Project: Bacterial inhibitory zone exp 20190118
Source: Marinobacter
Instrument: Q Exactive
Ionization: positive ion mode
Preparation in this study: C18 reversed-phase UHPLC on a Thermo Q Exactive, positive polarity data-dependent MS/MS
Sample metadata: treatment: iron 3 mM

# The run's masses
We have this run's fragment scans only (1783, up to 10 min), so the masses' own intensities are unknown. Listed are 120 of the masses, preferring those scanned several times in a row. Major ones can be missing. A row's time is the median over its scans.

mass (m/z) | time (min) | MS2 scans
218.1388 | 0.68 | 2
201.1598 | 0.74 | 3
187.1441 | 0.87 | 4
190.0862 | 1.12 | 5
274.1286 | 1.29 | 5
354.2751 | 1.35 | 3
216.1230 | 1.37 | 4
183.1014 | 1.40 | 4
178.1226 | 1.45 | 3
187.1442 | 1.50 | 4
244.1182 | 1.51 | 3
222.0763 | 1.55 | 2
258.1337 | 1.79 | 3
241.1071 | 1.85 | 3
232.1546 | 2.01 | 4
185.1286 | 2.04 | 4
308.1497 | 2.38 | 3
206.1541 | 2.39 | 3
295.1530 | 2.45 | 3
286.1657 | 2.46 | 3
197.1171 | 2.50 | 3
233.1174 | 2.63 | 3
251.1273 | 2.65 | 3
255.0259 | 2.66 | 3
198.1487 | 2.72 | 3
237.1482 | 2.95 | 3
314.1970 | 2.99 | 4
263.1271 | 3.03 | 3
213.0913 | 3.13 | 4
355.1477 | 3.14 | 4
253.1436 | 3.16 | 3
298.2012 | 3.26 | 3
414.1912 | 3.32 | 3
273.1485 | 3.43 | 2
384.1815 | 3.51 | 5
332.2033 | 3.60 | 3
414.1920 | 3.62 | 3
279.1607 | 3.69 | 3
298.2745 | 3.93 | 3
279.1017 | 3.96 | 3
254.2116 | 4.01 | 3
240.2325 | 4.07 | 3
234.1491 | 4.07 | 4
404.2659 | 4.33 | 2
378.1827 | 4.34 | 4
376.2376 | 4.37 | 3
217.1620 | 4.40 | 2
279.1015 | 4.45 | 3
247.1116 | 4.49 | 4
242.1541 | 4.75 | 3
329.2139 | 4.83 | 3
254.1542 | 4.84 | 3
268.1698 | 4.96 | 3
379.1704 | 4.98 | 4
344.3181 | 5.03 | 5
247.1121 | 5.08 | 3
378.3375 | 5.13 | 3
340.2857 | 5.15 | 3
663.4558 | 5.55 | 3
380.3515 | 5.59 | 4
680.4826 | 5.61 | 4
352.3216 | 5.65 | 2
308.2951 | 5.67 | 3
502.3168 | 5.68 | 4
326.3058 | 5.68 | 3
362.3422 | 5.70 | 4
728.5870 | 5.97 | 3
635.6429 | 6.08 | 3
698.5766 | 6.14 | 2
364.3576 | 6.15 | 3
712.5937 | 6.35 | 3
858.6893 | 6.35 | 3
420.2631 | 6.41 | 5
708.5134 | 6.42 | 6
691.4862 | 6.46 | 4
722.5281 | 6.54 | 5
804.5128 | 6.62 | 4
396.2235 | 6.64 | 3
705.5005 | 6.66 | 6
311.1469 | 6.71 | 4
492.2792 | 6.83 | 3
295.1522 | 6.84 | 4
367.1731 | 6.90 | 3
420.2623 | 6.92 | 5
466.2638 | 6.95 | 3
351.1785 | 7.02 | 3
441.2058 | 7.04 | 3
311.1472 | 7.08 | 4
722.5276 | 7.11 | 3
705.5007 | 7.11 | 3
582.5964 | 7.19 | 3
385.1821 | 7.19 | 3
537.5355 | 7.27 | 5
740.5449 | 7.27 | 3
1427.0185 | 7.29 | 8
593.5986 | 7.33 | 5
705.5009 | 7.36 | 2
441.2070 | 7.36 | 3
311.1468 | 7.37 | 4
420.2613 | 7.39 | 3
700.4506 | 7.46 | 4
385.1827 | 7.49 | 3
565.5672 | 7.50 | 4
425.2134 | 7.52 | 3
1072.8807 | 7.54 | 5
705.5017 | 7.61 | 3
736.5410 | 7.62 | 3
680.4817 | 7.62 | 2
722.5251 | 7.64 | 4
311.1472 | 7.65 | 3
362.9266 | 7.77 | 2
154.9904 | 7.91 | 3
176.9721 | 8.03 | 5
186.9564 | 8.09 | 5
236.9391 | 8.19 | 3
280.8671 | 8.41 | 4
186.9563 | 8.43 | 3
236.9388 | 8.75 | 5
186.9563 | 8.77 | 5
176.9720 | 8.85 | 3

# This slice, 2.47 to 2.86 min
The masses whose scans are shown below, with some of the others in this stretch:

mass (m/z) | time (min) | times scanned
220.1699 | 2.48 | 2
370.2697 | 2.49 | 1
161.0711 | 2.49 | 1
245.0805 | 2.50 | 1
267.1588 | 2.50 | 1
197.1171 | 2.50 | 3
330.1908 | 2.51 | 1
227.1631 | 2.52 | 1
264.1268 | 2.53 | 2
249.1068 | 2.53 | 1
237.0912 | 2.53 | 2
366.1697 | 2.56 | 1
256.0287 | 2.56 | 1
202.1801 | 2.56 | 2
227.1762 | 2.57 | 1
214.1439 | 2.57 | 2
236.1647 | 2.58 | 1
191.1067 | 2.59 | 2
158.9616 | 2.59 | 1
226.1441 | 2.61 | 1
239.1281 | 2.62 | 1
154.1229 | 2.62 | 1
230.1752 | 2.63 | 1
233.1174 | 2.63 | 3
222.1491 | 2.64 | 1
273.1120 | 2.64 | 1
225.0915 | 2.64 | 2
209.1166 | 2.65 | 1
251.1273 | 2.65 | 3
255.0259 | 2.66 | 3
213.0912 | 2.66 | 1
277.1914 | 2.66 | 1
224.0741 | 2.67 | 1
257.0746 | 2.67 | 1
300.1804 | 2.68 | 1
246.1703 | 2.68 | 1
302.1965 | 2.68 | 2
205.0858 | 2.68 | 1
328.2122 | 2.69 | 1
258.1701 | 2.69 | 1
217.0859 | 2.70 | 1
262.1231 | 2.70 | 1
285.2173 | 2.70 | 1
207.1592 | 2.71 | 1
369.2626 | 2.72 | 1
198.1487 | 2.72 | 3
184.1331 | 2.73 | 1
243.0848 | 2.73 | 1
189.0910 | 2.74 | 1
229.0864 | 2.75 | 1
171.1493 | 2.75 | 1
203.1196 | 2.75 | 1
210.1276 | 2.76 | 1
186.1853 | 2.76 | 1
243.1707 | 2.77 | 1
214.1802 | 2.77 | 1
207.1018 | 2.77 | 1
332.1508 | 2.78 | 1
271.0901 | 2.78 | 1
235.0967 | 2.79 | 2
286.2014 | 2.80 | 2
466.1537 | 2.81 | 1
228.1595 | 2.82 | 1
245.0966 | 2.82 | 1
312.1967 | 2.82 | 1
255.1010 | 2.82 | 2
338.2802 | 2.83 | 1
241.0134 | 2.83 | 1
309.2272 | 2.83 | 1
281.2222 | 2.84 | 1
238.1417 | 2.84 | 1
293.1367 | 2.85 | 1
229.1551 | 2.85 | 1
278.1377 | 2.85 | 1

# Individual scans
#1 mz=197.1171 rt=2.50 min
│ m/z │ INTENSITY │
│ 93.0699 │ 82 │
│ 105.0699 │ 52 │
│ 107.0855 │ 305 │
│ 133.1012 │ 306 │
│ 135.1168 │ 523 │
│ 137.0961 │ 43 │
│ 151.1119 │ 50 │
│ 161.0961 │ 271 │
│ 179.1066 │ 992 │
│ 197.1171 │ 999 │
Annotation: [M+H]+ of Loliolide (C11H16O3); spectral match. CC1(C)CC(O)CC2(C)OC(=O)C=C12. (Benzofurans).
Peaks: 197.1171 C11H17O3+ (precursor) | 179.1066 C11H15O2+ loss of H2O | 161.0961 C11H13O+ loss of 2 H2O | 151.1119 C10H15O+ loss of CH2O2 | 137.0961 C9H13O+ loss of C2H4O2 | 135.1168 C10H15+ loss of CH2O3 | 133.1012 C10H13+ loss of CH2O2 + H2O | 107.0855 C8H11+ loss of C3H6O3 | 105.0699 C8H9+ loss of C3H8O3 | 93.0699 C7H9+

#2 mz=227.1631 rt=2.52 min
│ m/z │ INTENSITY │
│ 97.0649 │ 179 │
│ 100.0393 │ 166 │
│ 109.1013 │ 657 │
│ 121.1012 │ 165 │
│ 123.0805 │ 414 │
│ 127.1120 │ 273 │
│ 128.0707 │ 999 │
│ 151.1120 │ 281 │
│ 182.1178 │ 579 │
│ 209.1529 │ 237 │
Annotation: Likely formula C13H22O3 ([M+H]+, ion C13H23O3+). A better scan would help confirm this.
Chance of each structure for C13H22O3 [M+H]+: 6,6-dimethyl-2,5,10-undecanetrione, CC(=O)CCCC(C)(C)C(=O)CCC(C)=O 17% | something else 83%
Peaks: 209.1529 C13H21O2+ loss of H2O | 151.1120 C10H15O+ loss of C3H8O2 | 127.1120 C8H15O+ | 121.1012 C9H13+ | 109.1013 C8H13+ | 97.0649 C6H9O+

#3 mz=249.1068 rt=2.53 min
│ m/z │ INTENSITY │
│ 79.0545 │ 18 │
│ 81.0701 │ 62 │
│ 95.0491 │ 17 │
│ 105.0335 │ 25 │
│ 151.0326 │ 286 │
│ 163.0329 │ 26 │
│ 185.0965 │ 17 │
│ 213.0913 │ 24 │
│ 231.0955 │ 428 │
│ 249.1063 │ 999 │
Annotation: Likely formula C13H16N2OS ([M+H]+, ion C13H17N2OS+).
Chance of each structure for C13H16N2OS [M+H]+: 2-(1,3-benzothiazol-2-ylamino)cyclohexan-1-ol, OC1CCCCC1Nc1nc2ccccc2s1 17% | 2-(1,2-benzothiazol-3-ylamino)cyclohexan-1-ol, OC1CCCCC1Nc1nsc2ccccc12 3% | something else 80%
Peaks: 249.1063 C13H17N2OS+ (precursor) | 231.0955 C13H15N2S+ loss of H2O | 163.0329 C8H7N2S+ loss of C5H10O | 151.0326 C7H7N2S+ loss of C6H10O | 105.0335 C7H5O+ | 81.0701 C6H9+ | 79.0545 C6H7+

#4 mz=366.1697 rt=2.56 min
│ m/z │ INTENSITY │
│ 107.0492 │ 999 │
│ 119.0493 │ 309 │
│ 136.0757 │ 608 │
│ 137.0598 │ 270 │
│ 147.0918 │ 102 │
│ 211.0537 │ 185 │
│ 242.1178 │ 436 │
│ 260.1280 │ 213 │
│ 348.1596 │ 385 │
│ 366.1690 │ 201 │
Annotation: Composition C22H24NO4+; not identified further.
Peaks: 366.1690 C22H24NO4+ (precursor) | 348.1596 C22H22NO3+ loss of H2O | 260.1280 C15H18NO3+ | 242.1178 C15H16NO2+ | 137.0598 C8H9O2+ | 136.0757 C8H10NO+ | 119.0493 C8H7O+ | 107.0492 C7H7O+

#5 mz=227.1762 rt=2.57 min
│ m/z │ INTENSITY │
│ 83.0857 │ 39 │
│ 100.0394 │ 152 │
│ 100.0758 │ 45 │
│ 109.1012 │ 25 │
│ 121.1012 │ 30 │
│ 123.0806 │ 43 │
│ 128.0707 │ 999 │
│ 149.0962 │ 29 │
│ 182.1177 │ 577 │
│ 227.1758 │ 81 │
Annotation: Likely formula C12H22N2O2 ([M+H]+, ion C12H23N2O2+).
Peaks: 227.1758 C12H23N2O2+ (precursor) | 182.1177 C10H16NO2+ loss of C2H7N | 128.0707 C6H10NO2+ loss of C6H13N | 100.0758 C5H10NO+ | 100.0394 C4H6NO2+

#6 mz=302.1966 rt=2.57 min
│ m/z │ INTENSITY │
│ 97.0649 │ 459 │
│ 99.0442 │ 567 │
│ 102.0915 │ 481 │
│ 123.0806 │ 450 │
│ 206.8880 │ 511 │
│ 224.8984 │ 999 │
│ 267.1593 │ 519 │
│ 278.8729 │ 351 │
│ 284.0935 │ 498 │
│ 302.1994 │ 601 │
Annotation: Mass differences fit H2O + NH3 to 267.1593.

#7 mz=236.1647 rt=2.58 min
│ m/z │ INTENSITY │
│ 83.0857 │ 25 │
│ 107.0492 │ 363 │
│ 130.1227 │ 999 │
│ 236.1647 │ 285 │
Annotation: Likely formula C14H21NO2 ([M+H]+, ion C14H22NO2+).
Peaks: 236.1647 C14H22NO2+ (precursor) | 130.1227 C7H16NO+ | 107.0492 C7H7O+

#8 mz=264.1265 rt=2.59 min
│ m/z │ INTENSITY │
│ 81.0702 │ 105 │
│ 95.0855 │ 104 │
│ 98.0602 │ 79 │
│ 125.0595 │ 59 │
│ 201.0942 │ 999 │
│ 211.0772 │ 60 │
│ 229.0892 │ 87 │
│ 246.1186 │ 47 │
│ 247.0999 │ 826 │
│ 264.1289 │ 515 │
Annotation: Composition C11H22NO4S+; not identified further.
Peaks: 264.1289 C11H22NO4S+ (precursor) | 247.0999 C11H19O4S+ loss of NH3 | 229.0892 C11H17O3S+ loss of H2O + NH3 | 211.0772 C11H15O2S+ loss of 2 H2O + NH3 | 201.0942 C10H17O2S+ loss of CH5NO2 | 125.0595 C7H9O2+ | 95.0855 C7H11+ | 81.0702 C6H9+

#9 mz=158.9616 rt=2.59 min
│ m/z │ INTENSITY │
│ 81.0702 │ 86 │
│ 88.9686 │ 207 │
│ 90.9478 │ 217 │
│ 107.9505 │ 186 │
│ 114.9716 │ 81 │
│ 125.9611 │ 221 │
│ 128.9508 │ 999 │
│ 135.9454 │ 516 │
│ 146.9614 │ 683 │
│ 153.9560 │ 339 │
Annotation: Reads as salt cluster ion.

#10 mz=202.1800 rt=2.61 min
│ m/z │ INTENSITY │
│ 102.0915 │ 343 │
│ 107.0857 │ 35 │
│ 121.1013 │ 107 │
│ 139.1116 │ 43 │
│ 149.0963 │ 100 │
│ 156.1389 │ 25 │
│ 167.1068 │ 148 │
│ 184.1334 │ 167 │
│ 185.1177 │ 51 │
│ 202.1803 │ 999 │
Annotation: Composition C11H24NO2+; not identified further.
Peaks: 202.1803 C11H24NO2+ (precursor) | 156.1389 C9H18NO+ loss of C2H6O | 139.1116 C9H15O+ | 121.1013 C9H13+ | 107.0857 C8H11+

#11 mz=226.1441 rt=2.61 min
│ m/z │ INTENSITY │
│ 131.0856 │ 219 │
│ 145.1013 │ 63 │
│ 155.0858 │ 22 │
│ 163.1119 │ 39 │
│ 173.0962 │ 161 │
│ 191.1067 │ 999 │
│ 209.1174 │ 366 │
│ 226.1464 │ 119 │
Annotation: Likely formula C12H16O3 ([M+NH4]+, ion C12H20NO3+). A better scan would help confirm this.
Peaks: 226.1464 C12H20NO3+ (precursor) | 209.1174 C12H17O3+ loss of NH3 | 191.1067 C12H15O2+ loss of H2O + NH3 | 173.0962 C12H13O+ loss of 2 H2O + NH3 | 145.1013 C11H13+ | 131.0856 C10H11+

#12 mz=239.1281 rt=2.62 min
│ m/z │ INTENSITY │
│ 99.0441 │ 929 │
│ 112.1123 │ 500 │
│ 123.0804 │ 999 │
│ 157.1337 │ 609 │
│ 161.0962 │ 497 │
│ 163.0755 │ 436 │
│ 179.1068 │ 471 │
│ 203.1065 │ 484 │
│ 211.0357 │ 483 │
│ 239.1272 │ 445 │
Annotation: Composition C13H19O4+; not identified further.
Peaks: 239.1272 C13H19O4+ (precursor) | 203.1065 C13H15O2+ loss of 2 H2O | 179.1068 C11H15O2+ loss of C2H4O2 | 163.0755 C10H11O2+ loss of C3H8O2 | 161.0962 C11H13O+ loss of C2H6O3 | 99.0441 C5H7O2+

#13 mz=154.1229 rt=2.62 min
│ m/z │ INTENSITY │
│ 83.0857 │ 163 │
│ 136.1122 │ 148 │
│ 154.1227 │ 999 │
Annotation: Likely formula C9H15NO ([M+H]+, ion C9H16NO+).
Peaks: 154.1227 C9H16NO+ (precursor) | 136.1122 C9H14N+ loss of H2O | 83.0857 C6H11+ loss of C3H5NO

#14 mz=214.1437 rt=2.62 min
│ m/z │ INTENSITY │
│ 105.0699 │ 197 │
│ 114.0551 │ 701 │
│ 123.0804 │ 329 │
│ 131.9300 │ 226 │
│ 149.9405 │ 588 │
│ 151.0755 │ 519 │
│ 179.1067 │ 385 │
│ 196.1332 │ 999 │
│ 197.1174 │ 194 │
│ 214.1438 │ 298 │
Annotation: Comes out with scan 1, and together they fit one molecule, C11H16O3, as [M+H]+ there and [M+NH4]+ here. That would make the ion C11H20NO3+.
Chance of each structure for C11H19NO3 [M+H]+: 5-(cyclohexylamino)-5-oxopentanoic acid, O=C(O)CCCC(=O)NC1CCCCC1 (in silico) 11% | something else 89%
Peaks: 214.1438 C11H20NO3+ (precursor) | 197.1174 C11H17O3+ loss of NH3 | 196.1332 C11H18NO2+ loss of H2O | 179.1067 C11H15O2+ loss of H2O + NH3 | 151.0755 C9H11O2+ | 114.0551 C5H8NO2+ | 105.0699 C8H9+

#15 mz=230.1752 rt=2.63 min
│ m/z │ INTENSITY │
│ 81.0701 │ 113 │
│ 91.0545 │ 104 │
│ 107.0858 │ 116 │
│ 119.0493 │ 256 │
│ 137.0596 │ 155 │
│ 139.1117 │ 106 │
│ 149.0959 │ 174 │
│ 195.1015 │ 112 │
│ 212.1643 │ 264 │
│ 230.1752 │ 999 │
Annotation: Ion formula probably C12H24NO3+.
Peaks: 230.1752 C12H24NO3+ (precursor) | 212.1643 C12H22NO2+ loss of H2O | 149.0959 C10H13O+ | 139.1117 C9H15O+ loss of C3H9NO2 | 119.0493 C8H7O+ | 107.0858 C8H11+ | 91.0545 C7H7+ | 81.0701 C6H9+

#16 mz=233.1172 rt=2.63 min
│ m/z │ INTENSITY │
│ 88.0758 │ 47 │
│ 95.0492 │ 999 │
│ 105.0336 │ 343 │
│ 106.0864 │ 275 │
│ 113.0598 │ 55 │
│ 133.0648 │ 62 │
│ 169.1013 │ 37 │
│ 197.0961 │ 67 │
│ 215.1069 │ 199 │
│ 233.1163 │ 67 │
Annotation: Composition C14H17O3+; not identified further.
Peaks: 233.1163 C14H17O3+ (precursor) | 215.1069 C14H15O2+ loss of H2O | 197.0961 C14H13O+ loss of 2 H2O | 133.0648 C9H9O+ | 113.0598 C6H9O2+ | 105.0336 C7H5O+ | 95.0492 C6H7O+

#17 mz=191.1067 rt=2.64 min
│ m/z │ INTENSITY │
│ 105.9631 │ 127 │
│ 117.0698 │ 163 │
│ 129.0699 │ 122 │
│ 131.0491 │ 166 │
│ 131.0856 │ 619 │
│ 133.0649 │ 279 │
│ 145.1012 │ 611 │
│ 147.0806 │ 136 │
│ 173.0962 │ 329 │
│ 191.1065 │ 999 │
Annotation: Composition C12H15O2+; not identified further.
Peaks: 191.1065 C12H15O2+ (precursor) | 173.0962 C12H13O+ loss of H2O | 147.0806 C10H11O+ loss of C2H4O | 145.1012 C11H13+ loss of CH2O2 | 133.0649 C9H9O+ loss of C3H6O | 131.0856 C10H11+ loss of C2H4O2 | 131.0491 C9H7O+ loss of C3H8O | 129.0699 C10H9+ loss of C2H6O2 | 117.0698 C9H9+ loss of C3H6O2

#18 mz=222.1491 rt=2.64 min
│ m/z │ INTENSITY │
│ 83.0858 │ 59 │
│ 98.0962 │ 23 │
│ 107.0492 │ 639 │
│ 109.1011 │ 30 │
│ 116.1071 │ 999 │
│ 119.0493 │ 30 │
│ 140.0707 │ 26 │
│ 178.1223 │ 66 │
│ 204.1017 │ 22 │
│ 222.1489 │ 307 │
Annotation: Composition C13H20NO2+; not identified further.
Peaks: 222.1489 C13H20NO2+ (precursor) | 178.1223 C11H16NO+ loss of C2H4O | 116.1071 C6H14NO+ | 107.0492 C7H7O+ | 83.0858 C6H11+

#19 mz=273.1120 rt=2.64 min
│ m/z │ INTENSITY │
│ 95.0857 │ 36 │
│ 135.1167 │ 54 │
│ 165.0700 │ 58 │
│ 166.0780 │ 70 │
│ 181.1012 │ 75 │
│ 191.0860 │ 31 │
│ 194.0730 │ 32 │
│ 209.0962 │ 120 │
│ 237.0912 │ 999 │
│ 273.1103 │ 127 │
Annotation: Ion formula probably C14H18NaO4+. Another ion of the same compound would help confirm this.

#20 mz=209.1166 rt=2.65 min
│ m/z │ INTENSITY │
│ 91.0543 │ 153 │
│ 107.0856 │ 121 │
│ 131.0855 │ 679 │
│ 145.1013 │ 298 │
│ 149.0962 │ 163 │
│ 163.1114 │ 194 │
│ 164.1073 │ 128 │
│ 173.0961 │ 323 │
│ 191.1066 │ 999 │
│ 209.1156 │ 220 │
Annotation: Elutes with scan 11, and the two masses fit one molecule, C12H16O3, as [M+NH4]+ there and [M+H]+ here. So this ion is probably C12H17O3+.
Peaks: 209.1156 C12H17O3+ (precursor) | 191.1066 C12H15O2+ loss of H2O | 173.0961 C12H13O+ loss of 2 H2O | 163.1114 C11H15O+ loss of CH2O2 | 149.0962 C10H13O+ loss of C2H4O2 | 145.1013 C11H13+ loss of CH2O2 + H2O | 131.0855 C10H11+ loss of C2H6O3 | 107.0856 C8H11+ | 91.0543 C7H7+

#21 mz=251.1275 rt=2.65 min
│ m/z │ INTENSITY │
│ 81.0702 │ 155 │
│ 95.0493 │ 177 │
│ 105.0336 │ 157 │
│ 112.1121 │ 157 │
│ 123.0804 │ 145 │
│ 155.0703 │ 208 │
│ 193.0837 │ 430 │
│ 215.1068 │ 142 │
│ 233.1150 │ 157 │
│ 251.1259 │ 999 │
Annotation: Composition C14H19O4+; not identified further.
Peaks: 251.1259 C14H19O4+ (precursor) | 215.1068 C14H15O2+ loss of 2 H2O | 155.0703 C8H11O3+ loss of C6H8O | 105.0336 C7H5O+ | 95.0493 C6H7O+ | 81.0702 C6H9+

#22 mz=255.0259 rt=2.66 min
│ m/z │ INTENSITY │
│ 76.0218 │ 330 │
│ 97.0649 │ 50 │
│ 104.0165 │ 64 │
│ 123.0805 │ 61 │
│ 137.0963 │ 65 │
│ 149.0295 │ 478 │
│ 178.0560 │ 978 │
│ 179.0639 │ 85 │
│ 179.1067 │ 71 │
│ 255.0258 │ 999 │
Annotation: Ion formula probably C10H11N2O2S2+.
Peaks: 255.0258 C10H11N2O2S2+ (precursor) | 179.0639 C9H11N2S+ loss of CO2S | 178.0560 C9H10N2S+• | 149.0295 C8H7NS+• | 104.0165 C3H6NOS+ | 97.0649 C6H9O+ | 76.0218 C2H6NS+

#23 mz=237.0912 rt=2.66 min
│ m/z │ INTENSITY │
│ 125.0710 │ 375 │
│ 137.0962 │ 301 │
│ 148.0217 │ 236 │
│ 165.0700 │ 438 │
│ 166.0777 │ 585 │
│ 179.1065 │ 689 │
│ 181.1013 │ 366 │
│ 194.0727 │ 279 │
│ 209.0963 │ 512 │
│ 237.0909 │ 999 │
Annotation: Composition C16H13O2+; not identified further.

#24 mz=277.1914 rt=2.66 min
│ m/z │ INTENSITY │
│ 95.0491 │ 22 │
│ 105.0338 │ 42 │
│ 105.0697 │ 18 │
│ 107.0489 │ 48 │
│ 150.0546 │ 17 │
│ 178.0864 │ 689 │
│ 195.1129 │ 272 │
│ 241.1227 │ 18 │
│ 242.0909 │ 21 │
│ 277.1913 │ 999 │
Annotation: Ion formula probably C16H25N2O2+.
Peaks: 277.1913 C16H25N2O2+ (precursor) | 195.1129 C10H15N2O2+ loss of C6H10 | 178.0864 C10H12NO2+ loss of C6H13N | 107.0489 C7H7O+ | 105.0338 C7H5O+

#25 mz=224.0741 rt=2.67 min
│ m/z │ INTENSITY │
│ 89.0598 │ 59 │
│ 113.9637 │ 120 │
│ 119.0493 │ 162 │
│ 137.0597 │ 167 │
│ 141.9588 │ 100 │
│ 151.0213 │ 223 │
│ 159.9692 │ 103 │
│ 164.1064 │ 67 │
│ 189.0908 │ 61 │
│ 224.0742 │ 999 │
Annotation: Formula candidates: C11H14NO2S+, score 0.75. The first would be C11H13NO2S as [M+H]+. If C11H14NO2S+: peaks explained: 164.1064 C10H14NO+, 151.0213 C8H7OS+, 137.0597 C8H9O2+, 119.0493 C8H7O+, 113.9637 C3NO2S+.

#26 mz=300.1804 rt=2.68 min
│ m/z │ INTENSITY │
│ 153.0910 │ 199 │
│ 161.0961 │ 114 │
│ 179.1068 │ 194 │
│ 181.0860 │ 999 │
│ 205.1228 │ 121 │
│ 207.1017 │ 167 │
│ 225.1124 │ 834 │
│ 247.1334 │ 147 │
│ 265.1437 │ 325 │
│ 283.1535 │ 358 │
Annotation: Composition C15H26NO5+; not identified further.
Peaks: 283.1535 C15H23O5+ loss of NH3 | 265.1437 C15H21O4+ loss of H2O + NH3 | 247.1334 C15H19O3+ loss of 2 H2O + NH3 | 225.1124 C12H17O4+ loss of C3H9NO | 207.1017 C12H15O3+ | 205.1228 C13H17O2+ | 181.0860 C10H13O3+ | 179.1068 C11H15O2+ | 161.0961 C11H13O+ | 153.0910 C9H13O2+

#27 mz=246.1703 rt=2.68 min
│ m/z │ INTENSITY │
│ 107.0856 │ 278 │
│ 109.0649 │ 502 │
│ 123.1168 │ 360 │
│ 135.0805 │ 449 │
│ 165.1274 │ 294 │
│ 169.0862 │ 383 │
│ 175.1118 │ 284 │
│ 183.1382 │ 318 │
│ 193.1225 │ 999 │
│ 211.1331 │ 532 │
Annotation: Composition C12H24NO4+; not identified further.
Peaks: 211.1331 C12H19O3+ loss of H2O + NH3 | 193.1225 C12H17O2+ loss of 2 H2O + NH3 | 183.1382 C11H19O2+ loss of CH5NO2 | 175.1118 C12H15O+ | 169.0862 C9H13O3+ | 165.1274 C11H17O+ | 135.0805 C9H11O+ | 123.1168 C9H15+ | 109.0649 C7H9O+ | 107.0856 C8H11+

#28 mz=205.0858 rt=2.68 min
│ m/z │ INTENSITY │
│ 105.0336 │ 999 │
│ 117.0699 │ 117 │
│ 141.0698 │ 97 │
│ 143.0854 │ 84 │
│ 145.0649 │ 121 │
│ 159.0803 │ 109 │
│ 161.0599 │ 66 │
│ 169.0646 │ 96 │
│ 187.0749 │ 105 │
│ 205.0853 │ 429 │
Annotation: Composition C12H13O3+; not identified further.
Peaks: 205.0853 C12H13O3+ (precursor) | 187.0749 C12H11O2+ loss of H2O | 169.0646 C12H9O+ loss of 2 H2O | 161.0599 C10H9O2+ loss of C2H4O | 159.0803 C11H11O+ loss of CH2O2 | 145.0649 C10H9O+ loss of C2H4O2 | 143.0854 C11H11+ loss of CH2O3 | 141.0698 C11H9+ loss of CH2O2 + H2O | 117.0699 C9H9+ loss of C3H4O3 | 105.0336 C7H5O+

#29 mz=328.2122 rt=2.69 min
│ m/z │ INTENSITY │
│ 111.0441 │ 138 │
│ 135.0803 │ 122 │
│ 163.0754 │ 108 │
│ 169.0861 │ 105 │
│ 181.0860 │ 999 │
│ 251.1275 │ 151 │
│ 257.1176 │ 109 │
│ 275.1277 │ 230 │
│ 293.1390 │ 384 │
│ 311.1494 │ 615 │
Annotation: No annotation.

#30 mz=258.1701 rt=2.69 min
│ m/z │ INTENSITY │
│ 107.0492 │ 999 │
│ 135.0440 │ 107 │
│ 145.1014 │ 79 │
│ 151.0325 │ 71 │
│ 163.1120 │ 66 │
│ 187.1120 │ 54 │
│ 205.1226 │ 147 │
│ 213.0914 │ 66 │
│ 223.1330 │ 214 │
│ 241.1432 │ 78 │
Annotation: Composition C13H24NO4+; not identified further.
Peaks: 241.1432 C13H21O4+ loss of NH3 | 223.1330 C13H19O3+ loss of H2O + NH3 | 205.1226 C13H17O2+ loss of 2 H2O + NH3 | 187.1120 C13H15O+ | 163.1120 C11H15O+ | 145.1014 C11H13+ | 135.0440 C8H7O2+ | 107.0492 C7H7O+

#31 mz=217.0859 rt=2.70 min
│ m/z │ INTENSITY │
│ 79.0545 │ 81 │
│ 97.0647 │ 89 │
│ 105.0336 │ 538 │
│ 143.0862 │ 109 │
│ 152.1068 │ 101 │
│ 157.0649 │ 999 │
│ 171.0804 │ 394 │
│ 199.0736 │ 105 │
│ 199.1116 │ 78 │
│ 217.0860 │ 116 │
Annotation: Composition C13H13O3+; not identified further.
Peaks: 217.0860 C13H13O3+ (precursor) | 171.0804 C12H11O+ loss of CH2O2 | 157.0649 C11H9O+ loss of C2H4O2 | 143.0862 C11H11+ loss of C2H2O3 | 105.0336 C7H5O+ | 97.0647 C6H9O+ | 79.0545 C6H7+

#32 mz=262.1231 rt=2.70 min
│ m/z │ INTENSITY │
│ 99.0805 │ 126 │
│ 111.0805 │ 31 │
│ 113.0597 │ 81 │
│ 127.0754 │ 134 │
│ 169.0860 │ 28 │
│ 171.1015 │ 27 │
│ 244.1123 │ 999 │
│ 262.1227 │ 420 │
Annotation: Likely formula C18H15NO ([M+H]+, ion C18H16NO+).
Chance of each structure for C18H15NO [M+H]+: diphenyl(pyridin-2-yl)methanol, OC(c1ccccc1)(c1ccccc1)c1ccccn1 10% | 1-[2-(naphthalen-1-ylamino)phenyl]ethanone, CC(=O)c1ccccc1Nc1cccc2ccccc12 4% | something else 86%
Peaks: 262.1227 C18H16NO+ (precursor) | 244.1123 C18H14N+ loss of H2O

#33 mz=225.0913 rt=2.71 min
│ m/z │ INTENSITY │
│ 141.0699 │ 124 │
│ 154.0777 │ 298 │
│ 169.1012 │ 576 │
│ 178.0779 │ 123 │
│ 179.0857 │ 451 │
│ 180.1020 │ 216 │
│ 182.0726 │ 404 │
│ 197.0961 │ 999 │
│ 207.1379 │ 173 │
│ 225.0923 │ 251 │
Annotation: Composition C15H13O2+; not identified further.
Peaks: 225.0923 C15H13O2+ (precursor) | 197.0961 C14H13O+ loss of CO | 182.0726 C13H10O+• | 179.0857 C14H11+ loss of CH2O2 | 178.0779 C14H10+• | 169.1012 C13H13+ loss of C2O2 | 154.0777 C12H10+• | 141.0699 C11H9+ loss of C4H4O2

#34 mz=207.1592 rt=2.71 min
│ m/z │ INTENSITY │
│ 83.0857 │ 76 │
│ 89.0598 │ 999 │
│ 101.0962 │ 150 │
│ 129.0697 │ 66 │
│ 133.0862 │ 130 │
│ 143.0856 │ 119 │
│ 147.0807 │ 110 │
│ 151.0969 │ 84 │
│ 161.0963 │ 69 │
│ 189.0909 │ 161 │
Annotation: [M+H]+ of C10H22O4; probably Triethylene glycol monobutyl ether, CCCCOCCOCCOCCO or a near isomer. Likely class: Organooxygen compounds.
Chance of each structure for C10H22O4 [M+H]+: Triethylene glycol monobutyl ether, CCCCOCCOCCOCCO 26% | something else 74%
Peaks: 151.0969 C6H15O4+ loss of C4H8 | 133.0862 C6H13O3+ loss of C4H10O | 101.0962 C6H13O+ | 89.0598 C4H9O2+ | 83.0857 C6H11+

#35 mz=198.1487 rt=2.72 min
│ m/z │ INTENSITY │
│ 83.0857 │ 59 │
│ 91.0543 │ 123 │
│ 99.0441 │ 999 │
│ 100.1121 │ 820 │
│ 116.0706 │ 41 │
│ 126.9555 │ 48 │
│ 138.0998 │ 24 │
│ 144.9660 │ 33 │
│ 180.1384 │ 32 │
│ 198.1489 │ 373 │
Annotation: Likely formula C11H19NO2 ([M+H]+, ion C11H20NO2+).
Chance of each structure for C11H19NO2 [M+H]+: N-cyclohexyl-4-oxopentanamide, CC(=O)CCC(=O)NC1CCCCC1 36% | something else 64%
Peaks: 198.1489 C11H20NO2+ (precursor) | 116.0706 C5H10NO2+ loss of C6H10 | 100.1121 C6H14N+ loss of C5H6O2 | 99.0441 C5H7O2+ loss of C6H13N | 91.0543 C7H7+ | 83.0857 C6H11+

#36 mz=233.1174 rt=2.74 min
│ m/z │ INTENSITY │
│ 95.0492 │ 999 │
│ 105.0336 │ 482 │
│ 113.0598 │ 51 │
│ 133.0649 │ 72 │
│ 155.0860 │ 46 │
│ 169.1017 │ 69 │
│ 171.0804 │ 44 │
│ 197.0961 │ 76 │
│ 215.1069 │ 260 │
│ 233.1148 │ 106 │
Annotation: Composition C14H17O3+; not identified further. Likely class: Organooxygen compounds.
Peaks: 233.1148 C14H17O3+ (precursor) | 215.1069 C14H15O2+ loss of H2O | 197.0961 C14H13O+ loss of 2 H2O | 171.0804 C12H11O+ loss of C2H6O2 | 169.1017 C13H13+ loss of CH2O2 + H2O | 155.0860 C12H11+ loss of C2H6O3 | 133.0649 C9H9O+ | 113.0598 C6H9O2+ | 105.0336 C7H5O+ | 95.0492 C6H7O+

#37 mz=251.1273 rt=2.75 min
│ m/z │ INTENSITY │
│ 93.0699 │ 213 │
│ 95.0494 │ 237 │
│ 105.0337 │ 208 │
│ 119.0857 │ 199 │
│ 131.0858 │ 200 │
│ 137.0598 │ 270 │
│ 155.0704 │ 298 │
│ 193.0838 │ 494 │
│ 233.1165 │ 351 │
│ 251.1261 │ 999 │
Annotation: Composition C14H19O4+; not identified further.
Peaks: 251.1261 C14H19O4+ (precursor) | 233.1165 C14H17O3+ loss of H2O | 155.0704 C8H11O3+ loss of C6H8O | 137.0598 C8H9O2+ | 131.0858 C10H11+ | 119.0857 C9H11+ | 105.0337 C7H5O+ | 95.0494 C6H7O+ | 93.0699 C7H9+

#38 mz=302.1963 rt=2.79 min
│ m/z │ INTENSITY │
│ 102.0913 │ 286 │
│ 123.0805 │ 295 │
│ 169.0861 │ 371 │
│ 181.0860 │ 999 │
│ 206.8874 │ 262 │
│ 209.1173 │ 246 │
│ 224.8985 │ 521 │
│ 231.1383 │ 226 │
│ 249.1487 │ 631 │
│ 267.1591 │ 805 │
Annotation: Composition C15H28NO5+; not identified further.
Peaks: 267.1591 C15H23O4+ loss of H2O + NH3 | 249.1487 C15H21O3+ loss of 2 H2O + NH3 | 231.1383 C15H19O2+ | 209.1173 C12H17O3+ | 169.0861 C9H13O3+

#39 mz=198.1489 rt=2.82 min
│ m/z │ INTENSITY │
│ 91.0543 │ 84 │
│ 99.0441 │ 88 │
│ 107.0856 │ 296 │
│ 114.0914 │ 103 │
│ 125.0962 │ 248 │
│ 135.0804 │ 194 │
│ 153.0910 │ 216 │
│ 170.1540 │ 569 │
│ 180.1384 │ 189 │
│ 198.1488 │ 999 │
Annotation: Composition C11H20NO2+; not identified further.
Peaks: 198.1488 C11H20NO2+ (precursor) | 180.1384 C11H18NO+ loss of H2O | 170.1540 C10H20NO+ loss of CO | 153.0910 C9H13O2+ loss of C2H7N | 135.0804 C9H11O+ | 125.0962 C8H13O+ loss of C3H7NO | 114.0914 C6H12NO+ loss of C5H8O | 107.0856 C8H11+ loss of C3H9NO2 | 99.0441 C5H7O2+ loss of C6H13N | 91.0543 C7H7+

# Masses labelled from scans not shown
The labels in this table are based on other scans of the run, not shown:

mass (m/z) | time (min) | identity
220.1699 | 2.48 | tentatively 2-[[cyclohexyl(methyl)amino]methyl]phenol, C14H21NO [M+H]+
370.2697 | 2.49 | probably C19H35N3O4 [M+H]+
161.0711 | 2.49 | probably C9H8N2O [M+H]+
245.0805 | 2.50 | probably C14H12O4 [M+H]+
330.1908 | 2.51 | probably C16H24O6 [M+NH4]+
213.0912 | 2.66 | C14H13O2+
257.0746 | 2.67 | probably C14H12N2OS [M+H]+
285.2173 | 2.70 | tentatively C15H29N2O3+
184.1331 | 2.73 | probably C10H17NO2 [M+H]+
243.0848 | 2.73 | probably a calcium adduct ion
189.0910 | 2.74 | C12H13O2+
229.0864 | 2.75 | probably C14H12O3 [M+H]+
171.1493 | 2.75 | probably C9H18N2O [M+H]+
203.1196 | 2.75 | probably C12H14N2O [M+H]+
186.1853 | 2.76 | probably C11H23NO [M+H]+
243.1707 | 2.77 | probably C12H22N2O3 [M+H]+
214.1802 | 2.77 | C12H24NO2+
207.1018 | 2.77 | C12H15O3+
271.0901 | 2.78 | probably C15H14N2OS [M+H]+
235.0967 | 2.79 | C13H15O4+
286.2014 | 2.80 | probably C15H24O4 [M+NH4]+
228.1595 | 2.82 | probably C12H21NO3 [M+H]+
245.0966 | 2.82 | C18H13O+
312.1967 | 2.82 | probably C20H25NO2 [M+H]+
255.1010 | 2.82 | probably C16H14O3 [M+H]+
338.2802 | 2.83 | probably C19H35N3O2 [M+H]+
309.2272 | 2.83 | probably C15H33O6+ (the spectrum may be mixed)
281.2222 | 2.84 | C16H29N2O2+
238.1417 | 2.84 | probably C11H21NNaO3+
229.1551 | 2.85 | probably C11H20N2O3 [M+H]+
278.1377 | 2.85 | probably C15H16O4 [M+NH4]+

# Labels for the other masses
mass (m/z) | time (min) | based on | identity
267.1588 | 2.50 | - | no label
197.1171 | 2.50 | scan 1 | putatively Loliolide, C11H16O3 [M+H]+
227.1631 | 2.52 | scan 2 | probably C13H22O3 [M+H]+
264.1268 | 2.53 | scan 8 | C11H22NO4S+
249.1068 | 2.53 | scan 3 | probably C13H16N2OS [M+H]+
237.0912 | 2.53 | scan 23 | probably C16H13O2+
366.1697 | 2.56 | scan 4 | C22H24NO4+
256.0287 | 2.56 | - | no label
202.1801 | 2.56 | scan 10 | C11H24NO2+
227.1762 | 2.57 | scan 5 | probably C12H22N2O2 [M+H]+
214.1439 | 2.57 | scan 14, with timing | probably [M+NH4]+ of the molecule that gives 197.1171 (putatively Loliolide)
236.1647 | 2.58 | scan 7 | probably C14H21NO2 [M+H]+
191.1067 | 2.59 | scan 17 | C12H15O2+
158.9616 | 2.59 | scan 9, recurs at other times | probably a salt cluster ion (perhaps background, or a peak's tail)
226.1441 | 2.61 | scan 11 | probably C12H16O3 [M+NH4]+
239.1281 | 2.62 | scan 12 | C13H19O4+
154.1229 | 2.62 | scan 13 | probably C9H15NO [M+H]+
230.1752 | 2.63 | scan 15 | tentatively C12H24NO3+
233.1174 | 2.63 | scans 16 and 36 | C14H17O3+
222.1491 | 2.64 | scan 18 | C13H20NO2+
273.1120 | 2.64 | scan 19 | tentatively C14H18NaO4+
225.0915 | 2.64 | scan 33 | C15H13O2+
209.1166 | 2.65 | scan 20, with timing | probably [M+H]+ of the molecule that gives 226.1441 (C12H16O3)
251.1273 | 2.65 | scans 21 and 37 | C14H19O4+
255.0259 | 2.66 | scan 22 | tentatively C10H11N2O2S2+
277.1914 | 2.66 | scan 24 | tentatively C16H25N2O2+
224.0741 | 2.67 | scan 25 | no label
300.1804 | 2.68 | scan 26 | C15H26NO5+
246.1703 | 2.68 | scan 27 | C12H24NO4+
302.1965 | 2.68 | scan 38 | C15H28NO5+
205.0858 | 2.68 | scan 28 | C12H13O3+
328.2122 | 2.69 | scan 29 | no label
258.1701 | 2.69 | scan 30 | C13H24NO4+
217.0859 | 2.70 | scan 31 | C13H13O3+
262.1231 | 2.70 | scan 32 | probably C18H15NO [M+H]+
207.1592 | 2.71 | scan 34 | likely Triethylene glycol monobutyl ether or an isomer, C10H22O4 [M+H]+, usually a lab contaminant
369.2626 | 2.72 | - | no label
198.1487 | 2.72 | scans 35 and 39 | probably C11H19NO2 [M+H]+
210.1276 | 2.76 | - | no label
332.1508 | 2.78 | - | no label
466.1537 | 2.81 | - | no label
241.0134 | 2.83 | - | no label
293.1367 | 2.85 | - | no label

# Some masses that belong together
- At 2.50 min, 2 masses probably come from one molecule, putatively Loliolide (C11H16O3): 197.1171 [M+H]+ and 214.1439 [M+NH4]+.
- At 2.61 min, 2 masses probably come from one molecule, C12H16O3: 226.1441 [M+NH4]+ and 209.1166 [M+H]+.